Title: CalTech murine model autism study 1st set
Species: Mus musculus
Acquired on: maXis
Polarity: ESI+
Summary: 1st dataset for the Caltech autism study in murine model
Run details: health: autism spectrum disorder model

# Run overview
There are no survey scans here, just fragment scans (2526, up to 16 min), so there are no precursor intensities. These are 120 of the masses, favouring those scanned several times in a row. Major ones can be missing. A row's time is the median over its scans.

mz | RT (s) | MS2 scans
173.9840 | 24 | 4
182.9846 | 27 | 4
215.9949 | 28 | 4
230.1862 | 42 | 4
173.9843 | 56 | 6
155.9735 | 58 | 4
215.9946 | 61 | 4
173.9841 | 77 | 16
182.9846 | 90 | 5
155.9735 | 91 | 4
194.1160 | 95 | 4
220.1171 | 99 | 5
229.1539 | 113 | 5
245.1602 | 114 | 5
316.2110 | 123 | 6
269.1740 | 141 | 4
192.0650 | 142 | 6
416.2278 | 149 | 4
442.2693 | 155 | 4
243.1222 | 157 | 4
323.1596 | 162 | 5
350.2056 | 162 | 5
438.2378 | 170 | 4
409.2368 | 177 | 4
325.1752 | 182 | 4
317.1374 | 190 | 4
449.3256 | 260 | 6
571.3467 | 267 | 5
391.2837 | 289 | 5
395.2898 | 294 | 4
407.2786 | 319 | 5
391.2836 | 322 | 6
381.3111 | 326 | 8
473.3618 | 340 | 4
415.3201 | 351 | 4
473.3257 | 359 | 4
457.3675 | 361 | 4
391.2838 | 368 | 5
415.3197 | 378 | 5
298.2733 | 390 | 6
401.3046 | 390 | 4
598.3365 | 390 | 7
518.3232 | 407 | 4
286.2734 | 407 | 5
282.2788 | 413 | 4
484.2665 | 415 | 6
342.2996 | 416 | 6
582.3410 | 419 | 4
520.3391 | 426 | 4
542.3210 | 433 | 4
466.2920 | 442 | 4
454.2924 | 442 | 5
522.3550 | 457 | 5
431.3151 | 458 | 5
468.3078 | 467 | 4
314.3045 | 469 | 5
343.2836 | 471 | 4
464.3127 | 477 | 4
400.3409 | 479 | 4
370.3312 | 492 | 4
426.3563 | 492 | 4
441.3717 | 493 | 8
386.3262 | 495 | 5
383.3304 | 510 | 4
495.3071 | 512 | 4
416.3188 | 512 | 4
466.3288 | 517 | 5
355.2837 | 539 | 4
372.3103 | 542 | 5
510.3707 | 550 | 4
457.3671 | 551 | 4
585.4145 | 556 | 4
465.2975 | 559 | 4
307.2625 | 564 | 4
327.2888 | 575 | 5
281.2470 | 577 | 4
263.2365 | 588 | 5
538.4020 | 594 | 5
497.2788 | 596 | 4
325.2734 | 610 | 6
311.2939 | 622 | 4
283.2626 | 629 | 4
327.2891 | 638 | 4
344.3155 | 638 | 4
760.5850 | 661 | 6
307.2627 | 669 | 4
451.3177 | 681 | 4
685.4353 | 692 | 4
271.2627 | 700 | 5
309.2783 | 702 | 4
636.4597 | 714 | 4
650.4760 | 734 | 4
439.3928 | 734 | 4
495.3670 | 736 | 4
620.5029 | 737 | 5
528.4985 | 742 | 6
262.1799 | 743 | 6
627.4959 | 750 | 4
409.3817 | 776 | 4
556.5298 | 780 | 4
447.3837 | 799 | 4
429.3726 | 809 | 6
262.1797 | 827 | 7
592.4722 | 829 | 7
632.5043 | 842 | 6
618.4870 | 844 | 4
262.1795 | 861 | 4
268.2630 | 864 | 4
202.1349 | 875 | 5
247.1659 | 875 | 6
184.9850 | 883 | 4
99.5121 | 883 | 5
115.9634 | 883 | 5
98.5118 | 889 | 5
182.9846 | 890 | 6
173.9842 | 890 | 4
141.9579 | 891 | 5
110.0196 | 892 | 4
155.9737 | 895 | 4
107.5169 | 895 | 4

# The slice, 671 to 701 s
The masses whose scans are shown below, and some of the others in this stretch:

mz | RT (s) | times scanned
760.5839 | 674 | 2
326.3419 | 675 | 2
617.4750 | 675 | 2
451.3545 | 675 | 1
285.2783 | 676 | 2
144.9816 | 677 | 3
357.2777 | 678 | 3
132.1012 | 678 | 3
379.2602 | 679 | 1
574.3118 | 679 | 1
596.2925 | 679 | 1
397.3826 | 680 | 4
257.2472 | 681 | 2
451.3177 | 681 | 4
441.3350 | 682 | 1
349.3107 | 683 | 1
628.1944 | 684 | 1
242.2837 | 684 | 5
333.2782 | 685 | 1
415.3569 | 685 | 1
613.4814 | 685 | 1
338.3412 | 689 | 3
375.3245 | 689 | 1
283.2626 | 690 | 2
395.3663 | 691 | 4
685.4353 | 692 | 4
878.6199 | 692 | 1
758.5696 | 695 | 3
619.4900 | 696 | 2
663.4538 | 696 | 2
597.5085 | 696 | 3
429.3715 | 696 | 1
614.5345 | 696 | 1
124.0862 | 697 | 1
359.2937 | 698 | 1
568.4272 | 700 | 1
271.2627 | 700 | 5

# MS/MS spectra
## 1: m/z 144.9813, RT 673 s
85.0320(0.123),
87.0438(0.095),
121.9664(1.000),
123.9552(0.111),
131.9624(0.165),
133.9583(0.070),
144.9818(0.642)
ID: Likely inorganic or metal-containing ion.

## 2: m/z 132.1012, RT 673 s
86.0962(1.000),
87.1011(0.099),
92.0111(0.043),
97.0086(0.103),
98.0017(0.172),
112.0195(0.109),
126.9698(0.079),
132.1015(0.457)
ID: Tentatively Leucine, CC(C)CC(N)C(=O)O or a related isomer (C6H13NO2, [M+H]+). Class: Carboxylic acids and derivatives.
Annotated peaks: 86.0962 C5H12N+ | 132.1015 precursor

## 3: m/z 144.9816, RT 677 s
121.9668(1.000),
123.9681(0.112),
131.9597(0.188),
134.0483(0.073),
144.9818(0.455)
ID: Likely inorganic or metal-containing ion. This scan alone may not settle the call.

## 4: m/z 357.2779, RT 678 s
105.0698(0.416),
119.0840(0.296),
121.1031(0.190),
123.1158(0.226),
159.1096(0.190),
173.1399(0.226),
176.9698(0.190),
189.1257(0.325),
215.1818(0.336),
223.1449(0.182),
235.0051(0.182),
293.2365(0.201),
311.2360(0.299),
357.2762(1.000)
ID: The ion is C24H37O2+.

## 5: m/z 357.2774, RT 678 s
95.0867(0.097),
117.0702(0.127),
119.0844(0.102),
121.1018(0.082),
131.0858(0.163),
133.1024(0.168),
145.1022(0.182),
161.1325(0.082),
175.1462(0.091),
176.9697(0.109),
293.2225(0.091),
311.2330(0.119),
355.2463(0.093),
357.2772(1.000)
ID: The ion is C24H37O2+.

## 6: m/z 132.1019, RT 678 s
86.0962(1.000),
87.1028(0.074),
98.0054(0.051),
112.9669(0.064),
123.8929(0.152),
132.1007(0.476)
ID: Ion C6H14NO2+, likely [M+H]+ of C6H13NO2; structure open. Class: Carboxylic acids and derivatives.
Annotated peaks: 86.0962 C5H12N+ | 132.1007 precursor
Structure candidates for C6H13NO2 [M+H]+, most likely first: 0.30 Leucine, CC(C)CC(N)C(=O)O | 0.70 other

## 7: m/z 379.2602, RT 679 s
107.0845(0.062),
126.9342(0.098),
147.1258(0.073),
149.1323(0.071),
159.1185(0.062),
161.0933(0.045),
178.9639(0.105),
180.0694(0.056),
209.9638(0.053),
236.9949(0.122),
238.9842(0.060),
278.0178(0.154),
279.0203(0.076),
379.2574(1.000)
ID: The ion is C24H36NaO2+. Another ion of the same compound would help confirm this.

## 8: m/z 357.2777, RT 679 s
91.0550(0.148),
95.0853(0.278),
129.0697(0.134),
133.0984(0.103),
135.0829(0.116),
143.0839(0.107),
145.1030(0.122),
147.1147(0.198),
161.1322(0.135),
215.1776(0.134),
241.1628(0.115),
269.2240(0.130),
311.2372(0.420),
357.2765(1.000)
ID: The ion is C24H37O2+.

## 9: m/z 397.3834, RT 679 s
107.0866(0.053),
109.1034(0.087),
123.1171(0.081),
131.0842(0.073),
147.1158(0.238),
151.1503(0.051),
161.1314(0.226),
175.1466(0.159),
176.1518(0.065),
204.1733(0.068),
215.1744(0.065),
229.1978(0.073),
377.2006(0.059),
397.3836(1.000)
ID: Tentative composition C29H49+.

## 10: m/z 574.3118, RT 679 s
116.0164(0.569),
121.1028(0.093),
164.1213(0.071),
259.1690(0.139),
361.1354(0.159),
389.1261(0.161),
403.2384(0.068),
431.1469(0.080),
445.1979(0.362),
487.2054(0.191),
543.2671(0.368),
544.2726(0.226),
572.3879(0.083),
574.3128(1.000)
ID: Precursor loses CH5N to 543.2671. Formula: undetermined. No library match.

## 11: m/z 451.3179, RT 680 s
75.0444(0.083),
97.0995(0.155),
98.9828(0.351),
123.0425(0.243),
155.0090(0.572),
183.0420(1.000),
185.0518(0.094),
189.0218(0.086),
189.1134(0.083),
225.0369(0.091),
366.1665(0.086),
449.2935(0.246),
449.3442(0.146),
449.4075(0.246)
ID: Tentative composition C23H48O6P+.

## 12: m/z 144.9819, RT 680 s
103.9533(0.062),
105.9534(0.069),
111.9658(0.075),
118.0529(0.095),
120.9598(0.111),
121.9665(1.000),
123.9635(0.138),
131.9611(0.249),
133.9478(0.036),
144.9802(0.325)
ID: Likely inorganic or metal-containing ion.

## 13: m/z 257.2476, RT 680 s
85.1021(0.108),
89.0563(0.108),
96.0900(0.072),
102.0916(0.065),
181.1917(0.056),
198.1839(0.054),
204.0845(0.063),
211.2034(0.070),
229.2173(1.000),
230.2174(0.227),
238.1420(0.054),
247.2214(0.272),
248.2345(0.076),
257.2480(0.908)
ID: Tentative composition C16H33O2+. This scan alone may not settle the call.

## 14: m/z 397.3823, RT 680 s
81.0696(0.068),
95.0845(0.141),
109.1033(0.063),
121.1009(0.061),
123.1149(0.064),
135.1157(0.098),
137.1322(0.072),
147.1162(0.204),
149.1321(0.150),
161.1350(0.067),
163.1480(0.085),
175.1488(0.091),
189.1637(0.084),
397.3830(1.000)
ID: The ion is C29H49+. Class: Steroids and steroid derivatives.
Annotated peaks: 81.0696 C6H9+ | 95.0845 C7H11+ | 121.1009 C9H13+ | 135.1157 C10H15+ | 137.1322 C10H17+ | 147.1162 C11H15+ | 149.1321 C11H17+ | 163.1480 C12H19+ | 189.1637 C14H21+ | 397.3830 precursor

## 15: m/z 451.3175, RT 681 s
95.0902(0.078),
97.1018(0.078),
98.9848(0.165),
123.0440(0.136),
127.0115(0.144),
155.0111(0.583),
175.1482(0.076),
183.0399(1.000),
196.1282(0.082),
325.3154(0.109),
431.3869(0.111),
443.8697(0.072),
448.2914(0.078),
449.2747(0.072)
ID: By mass alone: 123.0440 C7H7O2+, 97.1018 C7H13+. Formula: undetermined. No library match.

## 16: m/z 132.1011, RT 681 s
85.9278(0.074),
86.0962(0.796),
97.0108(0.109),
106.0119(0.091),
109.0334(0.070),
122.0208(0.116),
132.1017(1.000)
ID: Tentatively Leucine, CC(C)CC(N)C(=O)O or a related isomer (C6H13NO2, [M+H]+). Class: Carboxylic acids and derivatives.
Annotated peaks: 86.0962 C5H12N+ | 132.1017 precursor

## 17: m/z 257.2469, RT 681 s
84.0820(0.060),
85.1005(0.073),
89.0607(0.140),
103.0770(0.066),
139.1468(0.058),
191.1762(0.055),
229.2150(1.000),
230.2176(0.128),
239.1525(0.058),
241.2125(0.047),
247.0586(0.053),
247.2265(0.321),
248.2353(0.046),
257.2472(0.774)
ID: Tentatively Ethyl myristate, CCCCCCCCCCCCCC(=O)OCC or a related isomer (C16H32O2, [M+H]+). Class: Fatty Acyls. This scan alone may not settle the call.
Annotated peaks: 85.1005 C6H13+ | 139.1468 C10H19+ | 229.2150 C14H29O2+ | 257.2472 precursor
Structure candidates for C16H32O2 [M+H]+, most likely first: 0.12 Ethyl myristate, CCCCCCCCCCCCCC(=O)OCC | 0.88 other

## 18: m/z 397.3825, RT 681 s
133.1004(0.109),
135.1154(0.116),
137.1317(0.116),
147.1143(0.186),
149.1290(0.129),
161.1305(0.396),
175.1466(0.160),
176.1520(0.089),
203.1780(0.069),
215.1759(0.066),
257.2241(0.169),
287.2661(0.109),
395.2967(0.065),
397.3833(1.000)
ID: Tentative composition C29H49+.

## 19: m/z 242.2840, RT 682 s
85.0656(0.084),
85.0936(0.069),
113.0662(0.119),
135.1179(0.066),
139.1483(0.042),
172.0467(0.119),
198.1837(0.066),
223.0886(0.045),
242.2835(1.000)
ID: The ion is C16H36N+.

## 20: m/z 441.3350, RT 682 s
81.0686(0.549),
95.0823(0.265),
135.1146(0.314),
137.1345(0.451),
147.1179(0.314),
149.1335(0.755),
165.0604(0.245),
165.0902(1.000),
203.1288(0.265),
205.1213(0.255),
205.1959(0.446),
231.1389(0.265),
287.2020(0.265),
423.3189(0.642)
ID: Tentative composition C29H45O3+.

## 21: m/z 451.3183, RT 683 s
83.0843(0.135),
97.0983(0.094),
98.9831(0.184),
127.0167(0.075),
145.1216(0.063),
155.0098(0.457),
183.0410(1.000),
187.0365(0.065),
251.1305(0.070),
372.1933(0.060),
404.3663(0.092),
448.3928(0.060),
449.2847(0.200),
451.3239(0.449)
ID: Ranked ion formulas (unconfirmed): C23H48O6P+, score 0.48. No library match.

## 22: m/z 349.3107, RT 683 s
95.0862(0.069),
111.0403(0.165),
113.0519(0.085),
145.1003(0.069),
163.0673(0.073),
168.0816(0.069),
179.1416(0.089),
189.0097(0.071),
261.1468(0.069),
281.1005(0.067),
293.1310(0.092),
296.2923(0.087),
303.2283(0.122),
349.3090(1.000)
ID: Tentative composition C23H41O2+. This scan alone may not settle the call.

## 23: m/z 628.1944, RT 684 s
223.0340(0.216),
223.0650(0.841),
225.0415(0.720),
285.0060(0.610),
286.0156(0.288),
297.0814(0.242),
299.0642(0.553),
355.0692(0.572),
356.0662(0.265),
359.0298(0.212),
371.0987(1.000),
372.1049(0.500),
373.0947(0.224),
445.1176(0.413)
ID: Likely siloxane background ion. This scan alone may not settle the call.

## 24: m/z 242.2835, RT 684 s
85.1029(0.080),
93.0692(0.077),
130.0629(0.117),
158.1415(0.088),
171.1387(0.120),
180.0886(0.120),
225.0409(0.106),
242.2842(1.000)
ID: Tentative composition C16H36N+.

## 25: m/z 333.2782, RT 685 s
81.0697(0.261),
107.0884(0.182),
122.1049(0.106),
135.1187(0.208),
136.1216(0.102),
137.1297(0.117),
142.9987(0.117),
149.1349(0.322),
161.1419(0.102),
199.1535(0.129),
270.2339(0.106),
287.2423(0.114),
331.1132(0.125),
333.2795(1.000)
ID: The ion is C22H37O2+. Much of the strong signal is not assigned to this ion.

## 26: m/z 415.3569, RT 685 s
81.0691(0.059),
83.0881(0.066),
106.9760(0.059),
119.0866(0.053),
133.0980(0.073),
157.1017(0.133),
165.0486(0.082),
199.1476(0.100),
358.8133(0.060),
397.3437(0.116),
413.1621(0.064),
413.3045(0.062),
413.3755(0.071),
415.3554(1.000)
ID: Tentative composition C28H47O2+.

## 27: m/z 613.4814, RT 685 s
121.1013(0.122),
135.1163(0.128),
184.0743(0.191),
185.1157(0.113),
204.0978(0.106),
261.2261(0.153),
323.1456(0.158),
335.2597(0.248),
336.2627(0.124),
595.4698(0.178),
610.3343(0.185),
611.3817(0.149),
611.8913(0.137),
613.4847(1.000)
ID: Precursor loses H2O to 595.4698. By mass alone: 135.1163 C10H15+, 121.1013 C9H13+. Formula: undetermined. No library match.

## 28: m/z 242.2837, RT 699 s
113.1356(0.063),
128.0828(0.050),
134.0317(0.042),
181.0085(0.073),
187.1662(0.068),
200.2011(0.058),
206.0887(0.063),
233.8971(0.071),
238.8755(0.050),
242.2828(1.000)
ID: The ion is C16H36N+.

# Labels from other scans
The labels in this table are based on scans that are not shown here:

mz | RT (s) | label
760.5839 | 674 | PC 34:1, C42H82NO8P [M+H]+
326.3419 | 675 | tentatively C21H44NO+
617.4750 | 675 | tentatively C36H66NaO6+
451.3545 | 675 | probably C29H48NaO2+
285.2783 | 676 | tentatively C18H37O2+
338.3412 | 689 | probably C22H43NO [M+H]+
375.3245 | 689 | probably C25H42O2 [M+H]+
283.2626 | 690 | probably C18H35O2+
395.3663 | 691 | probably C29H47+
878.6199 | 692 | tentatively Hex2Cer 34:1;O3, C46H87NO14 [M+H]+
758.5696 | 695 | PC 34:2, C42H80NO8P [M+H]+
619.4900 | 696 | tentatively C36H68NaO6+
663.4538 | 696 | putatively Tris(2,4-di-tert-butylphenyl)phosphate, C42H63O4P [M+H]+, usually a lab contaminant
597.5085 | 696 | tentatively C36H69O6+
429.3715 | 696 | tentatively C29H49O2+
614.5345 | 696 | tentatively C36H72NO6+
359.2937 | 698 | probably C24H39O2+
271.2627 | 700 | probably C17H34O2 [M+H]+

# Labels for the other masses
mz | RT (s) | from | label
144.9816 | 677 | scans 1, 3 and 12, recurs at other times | probably an inorganic or metal-containing ion (perhaps background, or a peak's tail)
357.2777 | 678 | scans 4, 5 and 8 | probably C24H37O2+
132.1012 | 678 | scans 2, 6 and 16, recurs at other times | tentatively Leucine or an isomer, C6H13NO2 [M+H]+ (perhaps background, or a peak's tail)
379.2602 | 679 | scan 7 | probably C24H36NaO2+
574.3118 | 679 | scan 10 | unknown
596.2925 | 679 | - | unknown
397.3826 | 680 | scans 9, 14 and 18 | tentatively C29H49+
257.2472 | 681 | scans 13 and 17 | tentatively Ethyl myristate or an isomer, C16H32O2 [M+H]+
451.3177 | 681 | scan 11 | tentatively C23H48O6P+
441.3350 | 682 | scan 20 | tentatively C29H45O3+
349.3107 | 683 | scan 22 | tentatively C23H41O2+
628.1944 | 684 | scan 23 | probably a siloxane background ion
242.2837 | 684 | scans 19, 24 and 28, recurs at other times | probably C16H36N+ (perhaps background, or a peak's tail)
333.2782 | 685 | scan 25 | probably C22H37O2+ (the spectrum may be mixed)
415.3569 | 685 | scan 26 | tentatively C28H47O2+
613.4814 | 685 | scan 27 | unknown
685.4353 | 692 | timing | probably [M+Na]+ of the molecule that gives 663.4538 (putatively Tris(2,4-di-tert-butylphenyl)phosphate), usually a lab contaminant
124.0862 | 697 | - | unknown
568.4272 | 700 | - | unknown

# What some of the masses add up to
- At 696 s, 2 masses probably come from one molecule, putatively Tris(2,4-di-tert-butylphenyl)phosphate (C42H63O4P), usually a lab contaminant: 663.4538 [M+H]+ and 685.4353 [M+Na]+.